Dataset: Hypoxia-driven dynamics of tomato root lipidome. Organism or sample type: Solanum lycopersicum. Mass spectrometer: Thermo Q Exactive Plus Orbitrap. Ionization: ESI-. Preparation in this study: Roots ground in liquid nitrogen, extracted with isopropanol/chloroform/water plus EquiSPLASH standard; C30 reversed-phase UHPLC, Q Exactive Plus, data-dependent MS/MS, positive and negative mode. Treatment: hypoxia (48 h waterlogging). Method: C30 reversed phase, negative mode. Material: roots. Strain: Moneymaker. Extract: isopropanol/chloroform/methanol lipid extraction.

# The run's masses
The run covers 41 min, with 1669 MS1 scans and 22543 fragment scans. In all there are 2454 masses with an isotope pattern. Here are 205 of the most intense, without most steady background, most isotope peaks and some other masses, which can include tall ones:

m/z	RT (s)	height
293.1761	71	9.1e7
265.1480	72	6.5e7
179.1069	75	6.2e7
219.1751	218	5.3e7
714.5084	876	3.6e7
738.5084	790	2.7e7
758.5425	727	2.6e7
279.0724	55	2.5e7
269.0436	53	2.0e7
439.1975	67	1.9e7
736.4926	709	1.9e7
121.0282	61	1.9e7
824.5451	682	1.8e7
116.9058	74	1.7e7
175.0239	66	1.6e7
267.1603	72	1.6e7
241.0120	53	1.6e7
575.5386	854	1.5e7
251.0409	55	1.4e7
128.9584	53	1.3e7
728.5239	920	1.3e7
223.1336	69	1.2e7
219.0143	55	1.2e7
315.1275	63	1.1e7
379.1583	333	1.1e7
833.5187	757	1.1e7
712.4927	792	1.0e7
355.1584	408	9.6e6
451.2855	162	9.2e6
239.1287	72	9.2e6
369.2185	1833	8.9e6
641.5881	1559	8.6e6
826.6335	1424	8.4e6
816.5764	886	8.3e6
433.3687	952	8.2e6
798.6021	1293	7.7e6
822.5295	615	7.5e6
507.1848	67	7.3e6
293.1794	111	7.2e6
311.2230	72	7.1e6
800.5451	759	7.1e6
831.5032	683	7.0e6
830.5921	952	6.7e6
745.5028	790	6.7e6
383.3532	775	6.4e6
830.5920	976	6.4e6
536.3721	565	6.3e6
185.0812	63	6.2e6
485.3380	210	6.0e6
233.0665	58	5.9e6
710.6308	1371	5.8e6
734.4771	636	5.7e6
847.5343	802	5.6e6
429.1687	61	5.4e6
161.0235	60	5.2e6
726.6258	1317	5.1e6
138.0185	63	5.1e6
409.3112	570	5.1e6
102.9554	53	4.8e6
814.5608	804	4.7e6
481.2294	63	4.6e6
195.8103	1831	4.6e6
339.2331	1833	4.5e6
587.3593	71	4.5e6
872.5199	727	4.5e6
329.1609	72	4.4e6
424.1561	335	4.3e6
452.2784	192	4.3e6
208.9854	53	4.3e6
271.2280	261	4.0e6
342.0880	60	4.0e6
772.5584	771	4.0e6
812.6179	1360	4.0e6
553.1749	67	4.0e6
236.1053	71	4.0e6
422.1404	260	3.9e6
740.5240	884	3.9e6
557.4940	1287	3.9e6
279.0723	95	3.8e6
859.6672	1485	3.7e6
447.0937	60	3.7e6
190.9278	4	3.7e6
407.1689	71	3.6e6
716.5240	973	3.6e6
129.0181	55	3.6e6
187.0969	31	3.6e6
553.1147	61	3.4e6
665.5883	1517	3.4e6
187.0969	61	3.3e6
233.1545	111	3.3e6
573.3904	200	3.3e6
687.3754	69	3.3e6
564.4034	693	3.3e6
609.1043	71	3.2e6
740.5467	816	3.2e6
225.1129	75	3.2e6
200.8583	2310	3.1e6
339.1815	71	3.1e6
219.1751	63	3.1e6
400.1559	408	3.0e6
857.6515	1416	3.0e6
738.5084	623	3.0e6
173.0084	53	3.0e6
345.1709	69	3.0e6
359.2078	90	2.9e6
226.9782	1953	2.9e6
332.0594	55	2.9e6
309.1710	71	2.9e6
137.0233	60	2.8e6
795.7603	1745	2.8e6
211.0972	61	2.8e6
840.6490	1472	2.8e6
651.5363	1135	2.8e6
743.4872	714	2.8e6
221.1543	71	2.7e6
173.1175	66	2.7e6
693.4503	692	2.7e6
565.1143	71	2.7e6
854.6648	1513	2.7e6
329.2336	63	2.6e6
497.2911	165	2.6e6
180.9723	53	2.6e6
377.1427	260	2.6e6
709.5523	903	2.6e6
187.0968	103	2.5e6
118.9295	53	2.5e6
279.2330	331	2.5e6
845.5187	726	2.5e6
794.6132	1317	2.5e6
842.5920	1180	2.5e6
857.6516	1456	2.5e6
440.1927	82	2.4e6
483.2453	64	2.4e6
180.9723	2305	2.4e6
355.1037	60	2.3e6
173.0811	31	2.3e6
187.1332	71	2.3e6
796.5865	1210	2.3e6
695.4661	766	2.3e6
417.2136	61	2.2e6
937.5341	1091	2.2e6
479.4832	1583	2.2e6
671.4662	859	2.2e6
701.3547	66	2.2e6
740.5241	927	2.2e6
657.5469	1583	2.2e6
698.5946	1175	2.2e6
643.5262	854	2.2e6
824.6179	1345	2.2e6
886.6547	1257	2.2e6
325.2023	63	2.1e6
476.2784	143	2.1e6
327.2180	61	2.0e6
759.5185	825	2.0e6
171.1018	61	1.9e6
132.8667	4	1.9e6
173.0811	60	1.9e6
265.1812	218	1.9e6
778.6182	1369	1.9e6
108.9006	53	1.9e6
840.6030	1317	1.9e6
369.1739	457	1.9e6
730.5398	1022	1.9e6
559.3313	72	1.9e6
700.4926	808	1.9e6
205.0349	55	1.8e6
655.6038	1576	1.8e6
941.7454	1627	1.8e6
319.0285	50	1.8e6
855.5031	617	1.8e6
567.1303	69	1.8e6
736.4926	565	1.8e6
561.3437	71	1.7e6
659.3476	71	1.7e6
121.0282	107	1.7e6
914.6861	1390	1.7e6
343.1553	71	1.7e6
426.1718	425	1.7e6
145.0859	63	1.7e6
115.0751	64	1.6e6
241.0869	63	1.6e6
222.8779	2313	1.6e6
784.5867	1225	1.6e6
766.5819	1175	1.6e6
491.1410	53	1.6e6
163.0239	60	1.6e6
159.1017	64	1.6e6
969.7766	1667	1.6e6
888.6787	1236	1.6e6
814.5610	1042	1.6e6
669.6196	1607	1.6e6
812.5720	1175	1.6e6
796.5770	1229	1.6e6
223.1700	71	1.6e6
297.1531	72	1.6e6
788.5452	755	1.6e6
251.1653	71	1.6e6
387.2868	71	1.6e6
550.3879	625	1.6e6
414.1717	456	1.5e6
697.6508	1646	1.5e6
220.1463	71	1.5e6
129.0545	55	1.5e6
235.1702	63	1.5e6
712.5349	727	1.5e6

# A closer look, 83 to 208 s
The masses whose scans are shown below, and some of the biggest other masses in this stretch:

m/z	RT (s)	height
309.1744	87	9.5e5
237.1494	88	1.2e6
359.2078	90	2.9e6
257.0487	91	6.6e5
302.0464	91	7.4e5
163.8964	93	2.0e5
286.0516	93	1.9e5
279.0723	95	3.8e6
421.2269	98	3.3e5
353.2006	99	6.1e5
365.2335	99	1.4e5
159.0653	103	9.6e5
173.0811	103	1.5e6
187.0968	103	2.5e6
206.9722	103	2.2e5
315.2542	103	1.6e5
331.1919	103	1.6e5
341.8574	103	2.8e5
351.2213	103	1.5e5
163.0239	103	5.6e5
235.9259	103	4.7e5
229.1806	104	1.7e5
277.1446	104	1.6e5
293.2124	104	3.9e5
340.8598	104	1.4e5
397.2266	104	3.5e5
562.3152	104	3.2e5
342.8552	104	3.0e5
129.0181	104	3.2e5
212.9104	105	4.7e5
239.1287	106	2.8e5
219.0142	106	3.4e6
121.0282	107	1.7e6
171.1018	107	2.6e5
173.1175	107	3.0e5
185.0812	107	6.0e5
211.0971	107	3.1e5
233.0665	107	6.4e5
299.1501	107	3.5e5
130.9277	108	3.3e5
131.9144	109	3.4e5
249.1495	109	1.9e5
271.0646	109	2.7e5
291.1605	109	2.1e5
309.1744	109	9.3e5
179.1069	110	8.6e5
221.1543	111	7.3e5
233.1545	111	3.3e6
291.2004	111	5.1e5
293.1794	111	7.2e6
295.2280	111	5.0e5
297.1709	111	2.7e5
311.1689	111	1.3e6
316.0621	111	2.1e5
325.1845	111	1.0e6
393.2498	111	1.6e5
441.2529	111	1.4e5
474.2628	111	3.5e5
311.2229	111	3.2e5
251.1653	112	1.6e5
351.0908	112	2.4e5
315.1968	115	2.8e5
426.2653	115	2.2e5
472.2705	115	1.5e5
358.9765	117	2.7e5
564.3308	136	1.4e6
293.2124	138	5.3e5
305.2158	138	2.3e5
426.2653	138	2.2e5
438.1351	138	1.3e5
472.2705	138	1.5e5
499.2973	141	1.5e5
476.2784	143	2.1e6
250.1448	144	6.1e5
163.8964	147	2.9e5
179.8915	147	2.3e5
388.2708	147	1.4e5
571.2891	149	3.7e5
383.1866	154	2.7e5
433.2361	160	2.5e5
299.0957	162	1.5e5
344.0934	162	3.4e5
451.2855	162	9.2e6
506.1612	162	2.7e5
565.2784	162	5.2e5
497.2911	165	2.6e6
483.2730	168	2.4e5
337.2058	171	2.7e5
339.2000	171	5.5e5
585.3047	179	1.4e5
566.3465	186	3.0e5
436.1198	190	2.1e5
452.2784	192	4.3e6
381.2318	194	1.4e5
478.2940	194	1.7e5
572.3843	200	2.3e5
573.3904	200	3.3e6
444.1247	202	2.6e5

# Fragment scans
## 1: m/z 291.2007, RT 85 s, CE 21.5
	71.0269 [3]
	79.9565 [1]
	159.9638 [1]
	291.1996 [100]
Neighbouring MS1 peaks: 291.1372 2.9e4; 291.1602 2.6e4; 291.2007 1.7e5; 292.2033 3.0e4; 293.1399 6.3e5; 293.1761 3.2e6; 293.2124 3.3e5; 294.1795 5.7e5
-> Ion formula C15H31O3S-; adduct and structure open. This scan alone may not settle the call.

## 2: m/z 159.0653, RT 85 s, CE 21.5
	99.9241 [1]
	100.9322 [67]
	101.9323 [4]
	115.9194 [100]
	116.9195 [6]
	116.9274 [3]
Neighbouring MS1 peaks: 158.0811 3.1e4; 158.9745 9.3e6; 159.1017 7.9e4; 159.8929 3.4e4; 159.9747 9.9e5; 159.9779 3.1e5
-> Reads as inorganic or metal-containing ion. Estimated probability 0.80. The spectrum may be mixed.

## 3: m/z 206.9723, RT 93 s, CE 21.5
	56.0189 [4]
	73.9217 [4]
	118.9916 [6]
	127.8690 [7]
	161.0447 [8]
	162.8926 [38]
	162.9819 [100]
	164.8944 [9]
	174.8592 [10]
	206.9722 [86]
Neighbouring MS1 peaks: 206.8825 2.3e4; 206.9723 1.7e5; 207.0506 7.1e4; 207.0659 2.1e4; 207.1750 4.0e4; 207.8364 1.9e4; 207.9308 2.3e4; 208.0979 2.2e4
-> Reads as inorganic or metal-containing ion. Estimated probability 0.80.

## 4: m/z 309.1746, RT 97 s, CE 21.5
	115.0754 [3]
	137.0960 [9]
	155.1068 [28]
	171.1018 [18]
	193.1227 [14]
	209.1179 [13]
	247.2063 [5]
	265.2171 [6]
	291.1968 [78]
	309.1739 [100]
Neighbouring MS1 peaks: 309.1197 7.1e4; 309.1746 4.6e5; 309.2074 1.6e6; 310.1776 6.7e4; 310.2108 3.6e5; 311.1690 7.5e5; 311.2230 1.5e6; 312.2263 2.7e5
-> Tentative composition C14H29O5S-. This spectrum alone may not be enough to confirm it. The spectrum may be mixed.

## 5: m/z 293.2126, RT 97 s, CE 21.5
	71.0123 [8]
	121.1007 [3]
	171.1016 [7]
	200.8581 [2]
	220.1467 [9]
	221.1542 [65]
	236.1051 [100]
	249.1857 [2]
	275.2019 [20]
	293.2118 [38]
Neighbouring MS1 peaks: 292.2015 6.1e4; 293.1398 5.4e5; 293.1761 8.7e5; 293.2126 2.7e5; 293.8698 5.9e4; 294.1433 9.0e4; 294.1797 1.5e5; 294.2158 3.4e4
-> Ion formula C18H29O3-; adduct and structure open. This scan alone may not settle the call. The spectrum may be mixed.

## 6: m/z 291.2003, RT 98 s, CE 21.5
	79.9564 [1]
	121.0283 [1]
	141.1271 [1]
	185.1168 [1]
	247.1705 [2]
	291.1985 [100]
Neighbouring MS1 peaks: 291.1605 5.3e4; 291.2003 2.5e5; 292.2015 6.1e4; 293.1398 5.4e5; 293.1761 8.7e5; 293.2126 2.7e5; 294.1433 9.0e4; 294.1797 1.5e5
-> Ion formula C15H31O3S-; adduct and structure open. This scan alone may not settle the call.

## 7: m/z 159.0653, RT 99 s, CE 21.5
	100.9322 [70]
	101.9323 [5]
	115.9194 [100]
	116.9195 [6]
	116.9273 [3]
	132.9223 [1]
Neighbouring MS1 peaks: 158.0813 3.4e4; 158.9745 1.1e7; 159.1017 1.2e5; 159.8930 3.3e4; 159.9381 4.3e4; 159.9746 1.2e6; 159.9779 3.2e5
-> Reads as inorganic or metal-containing ion. Estimated probability 0.80. The spectrum may be mixed.

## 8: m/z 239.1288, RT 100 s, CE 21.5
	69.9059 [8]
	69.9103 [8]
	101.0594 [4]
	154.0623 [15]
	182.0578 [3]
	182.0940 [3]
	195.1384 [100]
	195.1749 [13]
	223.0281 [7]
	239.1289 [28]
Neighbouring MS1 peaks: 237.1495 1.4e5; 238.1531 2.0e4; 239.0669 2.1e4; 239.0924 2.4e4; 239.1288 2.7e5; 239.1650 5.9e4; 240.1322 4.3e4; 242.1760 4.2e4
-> Ion C13H19O4-, likely [M-H]- of C13H20O4; structure open. This scan alone may not settle the call. Estimated probability 0.78.
Annotated peaks:
m/z 239.1289 C13H19O4- precursor
m/z 195.1384 C12H19O2- (loss of CO2)

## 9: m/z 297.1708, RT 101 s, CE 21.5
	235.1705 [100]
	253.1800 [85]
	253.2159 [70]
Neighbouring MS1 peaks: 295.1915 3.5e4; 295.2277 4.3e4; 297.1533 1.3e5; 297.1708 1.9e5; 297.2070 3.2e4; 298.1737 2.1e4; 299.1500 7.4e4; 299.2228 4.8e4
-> Ion formula C16H25O5-; adduct and structure open. Estimated probability 0.94.
Annotated peaks:
m/z 253.1800 C15H25O3- (loss of CO2)
m/z 235.1705 C15H23O2- (loss of CH2O3)

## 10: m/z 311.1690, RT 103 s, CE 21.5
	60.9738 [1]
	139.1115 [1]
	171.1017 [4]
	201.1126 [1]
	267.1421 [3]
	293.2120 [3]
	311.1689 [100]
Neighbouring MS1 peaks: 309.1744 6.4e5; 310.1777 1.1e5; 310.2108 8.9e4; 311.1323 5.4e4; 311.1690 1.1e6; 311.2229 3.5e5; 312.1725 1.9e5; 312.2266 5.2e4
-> Tentative composition C17H27O3S-. This scan alone may not settle the call. Estimated probability 0.86.
Annotated peaks:
m/z 311.1689 C17H27O3S- precursor
m/z 267.1421 C15H23O2S- (loss of C2H4O)
m/z 171.1017 C9H15O3- (loss of C8H12S)

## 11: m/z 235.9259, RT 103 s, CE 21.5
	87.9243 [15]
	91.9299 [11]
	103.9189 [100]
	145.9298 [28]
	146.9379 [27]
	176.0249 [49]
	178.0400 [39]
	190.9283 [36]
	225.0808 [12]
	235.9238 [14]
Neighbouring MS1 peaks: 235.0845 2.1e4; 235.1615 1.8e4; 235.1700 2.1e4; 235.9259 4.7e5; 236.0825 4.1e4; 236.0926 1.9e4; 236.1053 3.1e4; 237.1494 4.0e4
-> Reads as inorganic or metal-containing ion. Estimated probability 0.80.

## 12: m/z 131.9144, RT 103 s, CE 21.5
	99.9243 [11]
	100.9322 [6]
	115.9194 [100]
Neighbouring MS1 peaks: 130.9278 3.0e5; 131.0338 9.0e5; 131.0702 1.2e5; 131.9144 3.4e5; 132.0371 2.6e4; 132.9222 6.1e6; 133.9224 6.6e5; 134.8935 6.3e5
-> Reads as inorganic or metal-containing ion. This scan alone may not settle the call. Estimated probability 0.78.

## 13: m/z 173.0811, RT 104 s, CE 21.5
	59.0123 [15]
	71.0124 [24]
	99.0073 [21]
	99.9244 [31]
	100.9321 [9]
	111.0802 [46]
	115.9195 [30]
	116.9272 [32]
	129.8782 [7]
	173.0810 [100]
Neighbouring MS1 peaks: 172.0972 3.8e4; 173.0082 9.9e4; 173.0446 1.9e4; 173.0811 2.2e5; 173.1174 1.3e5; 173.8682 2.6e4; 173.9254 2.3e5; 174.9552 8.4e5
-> Reads as inorganic or metal-containing ion. This scan alone may not settle the call. Estimated probability 0.78. The spectrum may be mixed.

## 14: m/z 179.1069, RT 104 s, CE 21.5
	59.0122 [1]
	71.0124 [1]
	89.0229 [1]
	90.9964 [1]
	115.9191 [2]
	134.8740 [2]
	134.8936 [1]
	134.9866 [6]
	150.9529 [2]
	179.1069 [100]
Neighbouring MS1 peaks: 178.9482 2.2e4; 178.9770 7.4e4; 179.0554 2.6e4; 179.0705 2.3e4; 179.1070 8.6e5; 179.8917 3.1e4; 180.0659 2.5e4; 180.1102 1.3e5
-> Reads as inorganic or metal-containing ion. Estimated probability 0.80.

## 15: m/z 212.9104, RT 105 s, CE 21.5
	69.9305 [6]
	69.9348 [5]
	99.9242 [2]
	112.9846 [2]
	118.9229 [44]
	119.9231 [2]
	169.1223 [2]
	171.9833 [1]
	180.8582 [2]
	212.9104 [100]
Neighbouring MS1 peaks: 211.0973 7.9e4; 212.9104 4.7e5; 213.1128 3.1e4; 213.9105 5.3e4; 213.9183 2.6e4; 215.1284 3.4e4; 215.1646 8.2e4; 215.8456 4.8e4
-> Reads as inorganic or metal-containing ion. Estimated probability 0.80.

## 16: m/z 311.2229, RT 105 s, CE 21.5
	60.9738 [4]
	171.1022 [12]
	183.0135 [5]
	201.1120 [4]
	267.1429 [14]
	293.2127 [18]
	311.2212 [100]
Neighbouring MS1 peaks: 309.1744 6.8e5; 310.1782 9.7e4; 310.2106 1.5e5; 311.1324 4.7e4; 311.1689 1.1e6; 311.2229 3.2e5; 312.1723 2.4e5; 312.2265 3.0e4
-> Ion C18H31O4-, likely [M-H]- of C18H32O4; structure open. Estimated probability 0.82. The spectrum may be mixed.
Annotated peaks:
m/z 311.2212 C18H31O4- precursor
m/z 293.2127 C18H29O3- (loss of H2O)
m/z 171.1022 C9H15O3- (loss of C9H16O)

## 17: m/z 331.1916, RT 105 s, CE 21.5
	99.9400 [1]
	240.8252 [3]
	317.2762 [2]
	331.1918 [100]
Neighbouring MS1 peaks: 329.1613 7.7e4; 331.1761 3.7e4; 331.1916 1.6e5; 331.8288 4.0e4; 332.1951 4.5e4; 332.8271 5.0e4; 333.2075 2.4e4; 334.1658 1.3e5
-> Tentative composition C20H27O4-.

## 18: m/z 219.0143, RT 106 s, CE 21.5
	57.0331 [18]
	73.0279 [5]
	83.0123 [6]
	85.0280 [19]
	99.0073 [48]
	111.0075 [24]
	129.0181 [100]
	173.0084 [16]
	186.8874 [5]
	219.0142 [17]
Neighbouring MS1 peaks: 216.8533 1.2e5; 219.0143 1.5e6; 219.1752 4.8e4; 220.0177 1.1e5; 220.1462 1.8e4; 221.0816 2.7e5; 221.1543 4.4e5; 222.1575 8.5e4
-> Tentative composition C7H7O8-.

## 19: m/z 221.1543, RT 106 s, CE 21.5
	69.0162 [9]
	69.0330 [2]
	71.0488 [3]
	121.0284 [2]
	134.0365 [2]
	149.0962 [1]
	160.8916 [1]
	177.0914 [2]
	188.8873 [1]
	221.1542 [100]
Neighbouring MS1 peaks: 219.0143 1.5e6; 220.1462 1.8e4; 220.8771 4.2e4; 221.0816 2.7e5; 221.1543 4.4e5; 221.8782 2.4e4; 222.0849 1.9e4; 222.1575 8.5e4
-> Tentative composition C14H21O2-. This scan alone may not settle the call.

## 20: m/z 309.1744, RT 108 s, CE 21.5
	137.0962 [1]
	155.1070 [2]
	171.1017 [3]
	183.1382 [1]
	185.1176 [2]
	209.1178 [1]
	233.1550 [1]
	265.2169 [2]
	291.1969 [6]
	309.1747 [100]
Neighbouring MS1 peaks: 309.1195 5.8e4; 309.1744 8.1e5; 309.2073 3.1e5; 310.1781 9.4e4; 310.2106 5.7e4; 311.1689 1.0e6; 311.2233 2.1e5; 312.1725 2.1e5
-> Tentative composition C14H29O5S-. This spectrum alone may not be enough to confirm it.

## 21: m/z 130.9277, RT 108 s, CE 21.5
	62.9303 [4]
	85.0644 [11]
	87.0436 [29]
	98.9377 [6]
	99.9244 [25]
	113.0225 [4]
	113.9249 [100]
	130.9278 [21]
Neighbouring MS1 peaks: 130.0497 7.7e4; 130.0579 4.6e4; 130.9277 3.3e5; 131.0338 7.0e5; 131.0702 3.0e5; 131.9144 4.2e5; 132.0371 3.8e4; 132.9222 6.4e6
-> Reads as inorganic or metal-containing ion. Estimated probability 0.80. The spectrum may be mixed.

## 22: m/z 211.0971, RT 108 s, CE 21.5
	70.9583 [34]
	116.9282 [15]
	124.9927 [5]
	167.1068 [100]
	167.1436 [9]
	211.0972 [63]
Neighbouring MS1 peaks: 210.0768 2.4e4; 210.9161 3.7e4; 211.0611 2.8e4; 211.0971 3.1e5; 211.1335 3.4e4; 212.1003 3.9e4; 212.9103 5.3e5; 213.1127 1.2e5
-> Precursor loses CO2 to 167.1068. No confident formula. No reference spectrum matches.

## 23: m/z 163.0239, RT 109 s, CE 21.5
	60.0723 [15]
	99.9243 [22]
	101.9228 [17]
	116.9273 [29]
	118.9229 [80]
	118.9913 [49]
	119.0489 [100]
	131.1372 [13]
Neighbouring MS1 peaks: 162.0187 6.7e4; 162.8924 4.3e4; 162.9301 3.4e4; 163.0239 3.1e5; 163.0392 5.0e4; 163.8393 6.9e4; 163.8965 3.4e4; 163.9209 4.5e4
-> Reads as inorganic or metal-containing ion. Estimated probability 0.80.

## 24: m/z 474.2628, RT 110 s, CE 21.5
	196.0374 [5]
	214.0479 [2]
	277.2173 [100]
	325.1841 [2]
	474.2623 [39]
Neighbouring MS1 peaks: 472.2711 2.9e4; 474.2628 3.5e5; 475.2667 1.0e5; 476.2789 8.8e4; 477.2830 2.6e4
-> Probably LPE 18:3, C23H42NO7P, as [M-H]-. Estimated probability 0.87.
Annotated peaks:
m/z 474.2623 C23H41NO7P- precursor
m/z 277.2173 C18H29O2- (loss of C5H12NO5P)
m/z 196.0374 C5H11NO5P-

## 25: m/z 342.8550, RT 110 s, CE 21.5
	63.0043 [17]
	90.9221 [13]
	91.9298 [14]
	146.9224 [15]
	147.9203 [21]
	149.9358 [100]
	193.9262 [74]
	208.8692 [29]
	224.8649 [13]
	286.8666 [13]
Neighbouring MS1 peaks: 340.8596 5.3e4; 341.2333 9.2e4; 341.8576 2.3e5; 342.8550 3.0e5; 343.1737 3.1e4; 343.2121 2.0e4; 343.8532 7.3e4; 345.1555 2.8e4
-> Reads as inorganic or metal-containing ion. Estimated probability 0.80.

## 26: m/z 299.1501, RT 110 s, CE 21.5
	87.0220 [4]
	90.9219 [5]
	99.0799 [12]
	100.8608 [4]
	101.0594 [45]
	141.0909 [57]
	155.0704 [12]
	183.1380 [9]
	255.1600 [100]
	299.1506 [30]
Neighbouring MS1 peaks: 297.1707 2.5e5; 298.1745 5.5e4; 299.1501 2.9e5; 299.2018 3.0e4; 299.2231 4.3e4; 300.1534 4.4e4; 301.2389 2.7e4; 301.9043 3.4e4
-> Tentative composition C15H23O6-.

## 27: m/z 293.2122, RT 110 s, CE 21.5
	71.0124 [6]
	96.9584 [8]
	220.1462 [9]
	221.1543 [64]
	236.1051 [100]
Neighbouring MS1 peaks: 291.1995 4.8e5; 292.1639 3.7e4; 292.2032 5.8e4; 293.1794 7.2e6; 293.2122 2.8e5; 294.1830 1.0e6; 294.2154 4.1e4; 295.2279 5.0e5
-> Tentative composition C18H29O3-. Another ion of the same compound would help confirm this. The spectrum may be mixed.

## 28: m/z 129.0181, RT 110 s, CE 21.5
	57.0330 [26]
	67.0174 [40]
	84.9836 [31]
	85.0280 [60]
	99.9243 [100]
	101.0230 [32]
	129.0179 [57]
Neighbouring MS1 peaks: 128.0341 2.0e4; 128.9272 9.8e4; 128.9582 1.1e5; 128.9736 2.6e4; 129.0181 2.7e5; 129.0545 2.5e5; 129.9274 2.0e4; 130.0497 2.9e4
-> Reads as inorganic or metal-containing ion. This scan alone may not settle the call. Estimated probability 0.78. The spectrum may be mixed.

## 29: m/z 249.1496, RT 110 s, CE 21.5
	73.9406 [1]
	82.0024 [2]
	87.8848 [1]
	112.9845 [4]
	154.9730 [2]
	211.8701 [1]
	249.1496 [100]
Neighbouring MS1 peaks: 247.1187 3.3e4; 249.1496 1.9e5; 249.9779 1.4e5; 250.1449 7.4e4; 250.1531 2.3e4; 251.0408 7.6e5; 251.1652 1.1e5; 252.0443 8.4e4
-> Tentative composition C15H21O3-. This scan alone may not settle the call.

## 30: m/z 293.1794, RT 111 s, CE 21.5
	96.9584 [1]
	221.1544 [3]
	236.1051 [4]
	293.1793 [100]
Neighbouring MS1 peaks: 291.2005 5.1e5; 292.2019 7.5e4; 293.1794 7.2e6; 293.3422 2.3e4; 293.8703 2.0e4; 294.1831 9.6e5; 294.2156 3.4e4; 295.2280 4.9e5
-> Likely Myristyl sulfate, CCCCCCCCCCCCCCOS(=O)(=O)O or a close isomer (C14H30O4S, [M-H]-).

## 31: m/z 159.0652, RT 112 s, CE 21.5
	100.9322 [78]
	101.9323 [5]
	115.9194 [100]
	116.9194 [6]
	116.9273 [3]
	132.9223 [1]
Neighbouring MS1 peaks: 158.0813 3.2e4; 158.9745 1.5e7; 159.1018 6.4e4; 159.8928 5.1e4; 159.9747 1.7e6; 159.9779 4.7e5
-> Reads as inorganic or metal-containing ion. Estimated probability 0.80. The spectrum may be mixed.

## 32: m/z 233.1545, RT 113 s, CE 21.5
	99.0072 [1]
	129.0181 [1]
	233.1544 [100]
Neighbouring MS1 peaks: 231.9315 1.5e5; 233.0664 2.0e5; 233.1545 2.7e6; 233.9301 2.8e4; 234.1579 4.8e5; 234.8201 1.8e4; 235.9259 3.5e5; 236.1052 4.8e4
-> Tentative composition C15H21O2-. Another ion of the same compound would help confirm this.

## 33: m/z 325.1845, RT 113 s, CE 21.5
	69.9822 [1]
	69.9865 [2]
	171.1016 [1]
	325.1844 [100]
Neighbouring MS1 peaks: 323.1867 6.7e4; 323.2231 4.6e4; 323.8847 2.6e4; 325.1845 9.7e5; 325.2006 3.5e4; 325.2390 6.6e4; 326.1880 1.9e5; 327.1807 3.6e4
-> Ion formula C18H29O3S-; adduct and structure open. This scan alone may not settle the call.

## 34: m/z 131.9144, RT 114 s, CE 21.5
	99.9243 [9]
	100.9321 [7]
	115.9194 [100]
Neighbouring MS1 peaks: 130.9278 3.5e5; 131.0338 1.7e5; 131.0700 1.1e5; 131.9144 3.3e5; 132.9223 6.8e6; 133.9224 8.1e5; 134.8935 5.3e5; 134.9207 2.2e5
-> Reads as inorganic or metal-containing ion. This scan alone may not settle the call. Estimated probability 0.78.

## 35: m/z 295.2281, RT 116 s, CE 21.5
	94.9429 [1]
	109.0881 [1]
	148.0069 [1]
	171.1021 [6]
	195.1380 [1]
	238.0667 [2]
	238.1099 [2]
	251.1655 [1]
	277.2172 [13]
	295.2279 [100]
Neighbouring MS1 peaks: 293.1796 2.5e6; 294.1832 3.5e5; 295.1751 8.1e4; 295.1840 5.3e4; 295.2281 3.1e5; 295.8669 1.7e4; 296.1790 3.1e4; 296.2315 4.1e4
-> Ion formula C18H31O3-; adduct and structure open. Estimated probability 1.00. Class: Fatty Acyls.
Annotated peaks:
m/z 295.2279 C18H31O3- precursor
m/z 277.2172 C18H29O2- (loss of H2O)
m/z 251.1655 C15H23O3- (loss of C3H8)
m/z 171.1021 C9H15O3- (loss of C9H16)

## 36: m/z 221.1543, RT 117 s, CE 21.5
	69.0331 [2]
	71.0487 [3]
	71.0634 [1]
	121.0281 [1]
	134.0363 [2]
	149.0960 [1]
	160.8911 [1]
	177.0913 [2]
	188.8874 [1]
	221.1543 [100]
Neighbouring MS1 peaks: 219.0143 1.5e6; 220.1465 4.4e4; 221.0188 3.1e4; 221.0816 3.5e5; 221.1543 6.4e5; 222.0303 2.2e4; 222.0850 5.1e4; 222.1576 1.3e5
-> Ion formula C14H21O2-; adduct and structure open. Possibly formed in the source.

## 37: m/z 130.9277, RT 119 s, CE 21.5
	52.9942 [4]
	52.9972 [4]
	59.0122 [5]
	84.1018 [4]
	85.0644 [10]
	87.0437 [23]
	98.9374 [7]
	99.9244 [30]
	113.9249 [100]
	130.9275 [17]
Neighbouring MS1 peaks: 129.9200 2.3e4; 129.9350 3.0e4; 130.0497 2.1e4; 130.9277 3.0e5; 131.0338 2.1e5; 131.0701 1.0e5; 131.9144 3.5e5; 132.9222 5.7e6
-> Reads as inorganic or metal-containing ion. Estimated probability 0.80. The spectrum may be mixed.

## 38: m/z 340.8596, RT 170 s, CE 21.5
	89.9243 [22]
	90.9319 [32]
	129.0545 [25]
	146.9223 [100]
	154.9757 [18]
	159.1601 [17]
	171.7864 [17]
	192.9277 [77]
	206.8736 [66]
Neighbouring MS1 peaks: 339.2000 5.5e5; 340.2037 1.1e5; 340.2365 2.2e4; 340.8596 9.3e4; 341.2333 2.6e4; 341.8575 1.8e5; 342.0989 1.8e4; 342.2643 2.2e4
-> Reads as inorganic or metal-containing ion. Estimated probability 0.80. The spectrum may be mixed.

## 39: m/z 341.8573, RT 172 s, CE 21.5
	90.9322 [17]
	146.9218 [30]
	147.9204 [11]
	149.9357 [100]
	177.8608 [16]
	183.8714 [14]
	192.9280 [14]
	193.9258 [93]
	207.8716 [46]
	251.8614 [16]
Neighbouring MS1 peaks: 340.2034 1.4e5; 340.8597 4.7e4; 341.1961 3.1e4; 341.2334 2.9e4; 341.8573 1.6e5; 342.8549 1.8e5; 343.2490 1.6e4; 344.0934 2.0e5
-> Reads as inorganic or metal-containing ion. Estimated probability 0.80.

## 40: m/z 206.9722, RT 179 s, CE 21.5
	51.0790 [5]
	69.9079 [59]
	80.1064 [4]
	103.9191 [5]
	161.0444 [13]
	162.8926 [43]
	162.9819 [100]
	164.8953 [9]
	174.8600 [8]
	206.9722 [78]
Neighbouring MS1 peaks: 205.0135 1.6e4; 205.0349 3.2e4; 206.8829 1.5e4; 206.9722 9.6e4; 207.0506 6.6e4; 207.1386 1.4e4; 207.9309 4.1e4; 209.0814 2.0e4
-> Reads as inorganic or metal-containing ion. Estimated probability 0.80.

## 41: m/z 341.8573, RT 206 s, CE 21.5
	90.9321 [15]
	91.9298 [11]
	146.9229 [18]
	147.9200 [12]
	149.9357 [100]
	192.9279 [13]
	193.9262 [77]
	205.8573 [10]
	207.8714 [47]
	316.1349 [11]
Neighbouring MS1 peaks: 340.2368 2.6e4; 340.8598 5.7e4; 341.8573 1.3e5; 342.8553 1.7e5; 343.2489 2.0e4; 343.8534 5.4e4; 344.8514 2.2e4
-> Reads as inorganic or metal-containing ion. Estimated probability 0.80.

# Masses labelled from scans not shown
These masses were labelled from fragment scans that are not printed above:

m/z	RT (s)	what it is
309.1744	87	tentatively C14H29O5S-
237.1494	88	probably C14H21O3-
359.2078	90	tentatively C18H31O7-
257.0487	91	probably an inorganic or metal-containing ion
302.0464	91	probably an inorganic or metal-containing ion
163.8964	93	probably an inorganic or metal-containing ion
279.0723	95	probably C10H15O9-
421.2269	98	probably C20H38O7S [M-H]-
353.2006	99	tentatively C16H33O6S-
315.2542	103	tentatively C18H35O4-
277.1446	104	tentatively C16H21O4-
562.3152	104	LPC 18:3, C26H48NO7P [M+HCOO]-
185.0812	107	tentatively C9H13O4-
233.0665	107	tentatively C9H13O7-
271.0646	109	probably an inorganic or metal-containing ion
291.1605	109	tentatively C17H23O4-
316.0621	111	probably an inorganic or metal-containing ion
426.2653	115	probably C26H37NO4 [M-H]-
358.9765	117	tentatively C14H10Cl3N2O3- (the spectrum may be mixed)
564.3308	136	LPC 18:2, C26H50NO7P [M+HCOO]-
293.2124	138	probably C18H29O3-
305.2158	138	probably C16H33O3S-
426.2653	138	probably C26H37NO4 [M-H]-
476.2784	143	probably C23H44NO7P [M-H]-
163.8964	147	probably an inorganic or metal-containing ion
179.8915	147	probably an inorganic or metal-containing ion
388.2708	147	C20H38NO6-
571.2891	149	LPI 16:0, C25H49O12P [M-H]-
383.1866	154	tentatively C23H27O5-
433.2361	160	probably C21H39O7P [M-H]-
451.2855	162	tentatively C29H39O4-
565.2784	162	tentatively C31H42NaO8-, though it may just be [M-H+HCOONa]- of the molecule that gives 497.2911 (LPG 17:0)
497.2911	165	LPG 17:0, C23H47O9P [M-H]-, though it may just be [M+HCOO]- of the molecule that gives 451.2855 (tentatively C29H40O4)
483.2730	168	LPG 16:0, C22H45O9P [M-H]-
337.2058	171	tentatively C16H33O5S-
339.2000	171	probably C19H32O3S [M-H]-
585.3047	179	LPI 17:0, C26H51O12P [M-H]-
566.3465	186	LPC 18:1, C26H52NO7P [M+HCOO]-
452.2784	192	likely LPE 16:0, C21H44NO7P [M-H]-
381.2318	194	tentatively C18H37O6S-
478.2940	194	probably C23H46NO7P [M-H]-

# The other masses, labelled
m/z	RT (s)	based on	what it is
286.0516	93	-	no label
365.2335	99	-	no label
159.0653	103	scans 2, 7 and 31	probably an inorganic or metal-containing ion
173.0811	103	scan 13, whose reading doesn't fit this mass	no label
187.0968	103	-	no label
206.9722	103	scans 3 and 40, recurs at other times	probably an inorganic or metal-containing ion (perhaps background, or a peak's tail)
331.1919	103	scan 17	tentatively C20H27O4-
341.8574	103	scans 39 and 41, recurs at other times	probably an inorganic or metal-containing ion (perhaps background, or a peak's tail)
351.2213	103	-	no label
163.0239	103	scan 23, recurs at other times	probably an inorganic or metal-containing ion (perhaps background, or a peak's tail)
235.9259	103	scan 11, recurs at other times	probably an inorganic or metal-containing ion (perhaps background, or a peak's tail)
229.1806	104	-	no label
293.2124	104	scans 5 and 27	probably C18H29O3- (the spectrum may be mixed)
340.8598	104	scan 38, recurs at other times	probably an inorganic or metal-containing ion (perhaps background, or a peak's tail)
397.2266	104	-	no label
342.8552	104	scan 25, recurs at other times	probably an inorganic or metal-containing ion (perhaps background, or a peak's tail)
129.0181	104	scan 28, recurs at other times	probably an inorganic or metal-containing ion (perhaps background, or a peak's tail)
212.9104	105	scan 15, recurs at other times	probably an inorganic or metal-containing ion (perhaps background, or a peak's tail)
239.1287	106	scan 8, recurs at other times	probably C13H20O4 [M-H]- (perhaps background, or a peak's tail)
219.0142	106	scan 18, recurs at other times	tentatively C7H7O8- (perhaps background, or a peak's tail)
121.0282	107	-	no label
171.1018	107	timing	probably an in-source fragment of the molecule that gives 311.1689 (tentatively C17H27O3S-)
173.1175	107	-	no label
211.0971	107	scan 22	no label
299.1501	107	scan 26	tentatively C15H23O6-
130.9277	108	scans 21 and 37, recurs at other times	probably an inorganic or metal-containing ion (perhaps background, or a peak's tail)
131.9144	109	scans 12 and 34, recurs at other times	probably an inorganic or metal-containing ion (perhaps background, or a peak's tail)
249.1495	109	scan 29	tentatively C15H21O3-
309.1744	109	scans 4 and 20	tentatively C14H29O5S- (the spectrum may be mixed)
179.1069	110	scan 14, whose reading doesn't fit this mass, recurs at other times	no label (perhaps background, or a peak's tail)
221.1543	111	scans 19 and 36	tentatively C14H21O2-
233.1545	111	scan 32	tentatively C15H21O2-
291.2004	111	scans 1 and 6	probably C15H31O3S-
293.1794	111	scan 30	likely Myristyl sulfate or an isomer, C14H30O4S [M-H]-, usually a lab contaminant
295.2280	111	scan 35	C18H31O3-
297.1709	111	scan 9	C16H25O5-
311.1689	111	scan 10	tentatively C17H27O3S-
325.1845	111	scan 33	probably C18H29O3S-
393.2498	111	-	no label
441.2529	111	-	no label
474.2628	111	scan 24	likely LPE 18:3, C23H42NO7P [M-H]-
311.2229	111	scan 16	probably C18H32O4 [M-H]- (the spectrum may be mixed)
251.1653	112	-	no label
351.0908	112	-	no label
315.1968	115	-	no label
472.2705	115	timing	probably [M+HCOO]- of the molecule that gives 426.2653 (C26H37NO4)
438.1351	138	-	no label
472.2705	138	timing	probably [M+HCOO]- of the molecule that gives 426.2653 (C26H37NO4)
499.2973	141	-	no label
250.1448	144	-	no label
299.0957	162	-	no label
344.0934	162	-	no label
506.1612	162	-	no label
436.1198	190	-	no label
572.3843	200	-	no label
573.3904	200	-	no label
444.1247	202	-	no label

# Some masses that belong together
- At 115 s, 2 masses probably come from one molecule, C26H37NO4: 426.2653 [M-H]- and 472.2705 [M+HCOO]-.
- At 138 s, 2 masses probably come from one molecule, C26H37NO4: 426.2653 [M-H]- and 472.2705 [M+HCOO]-.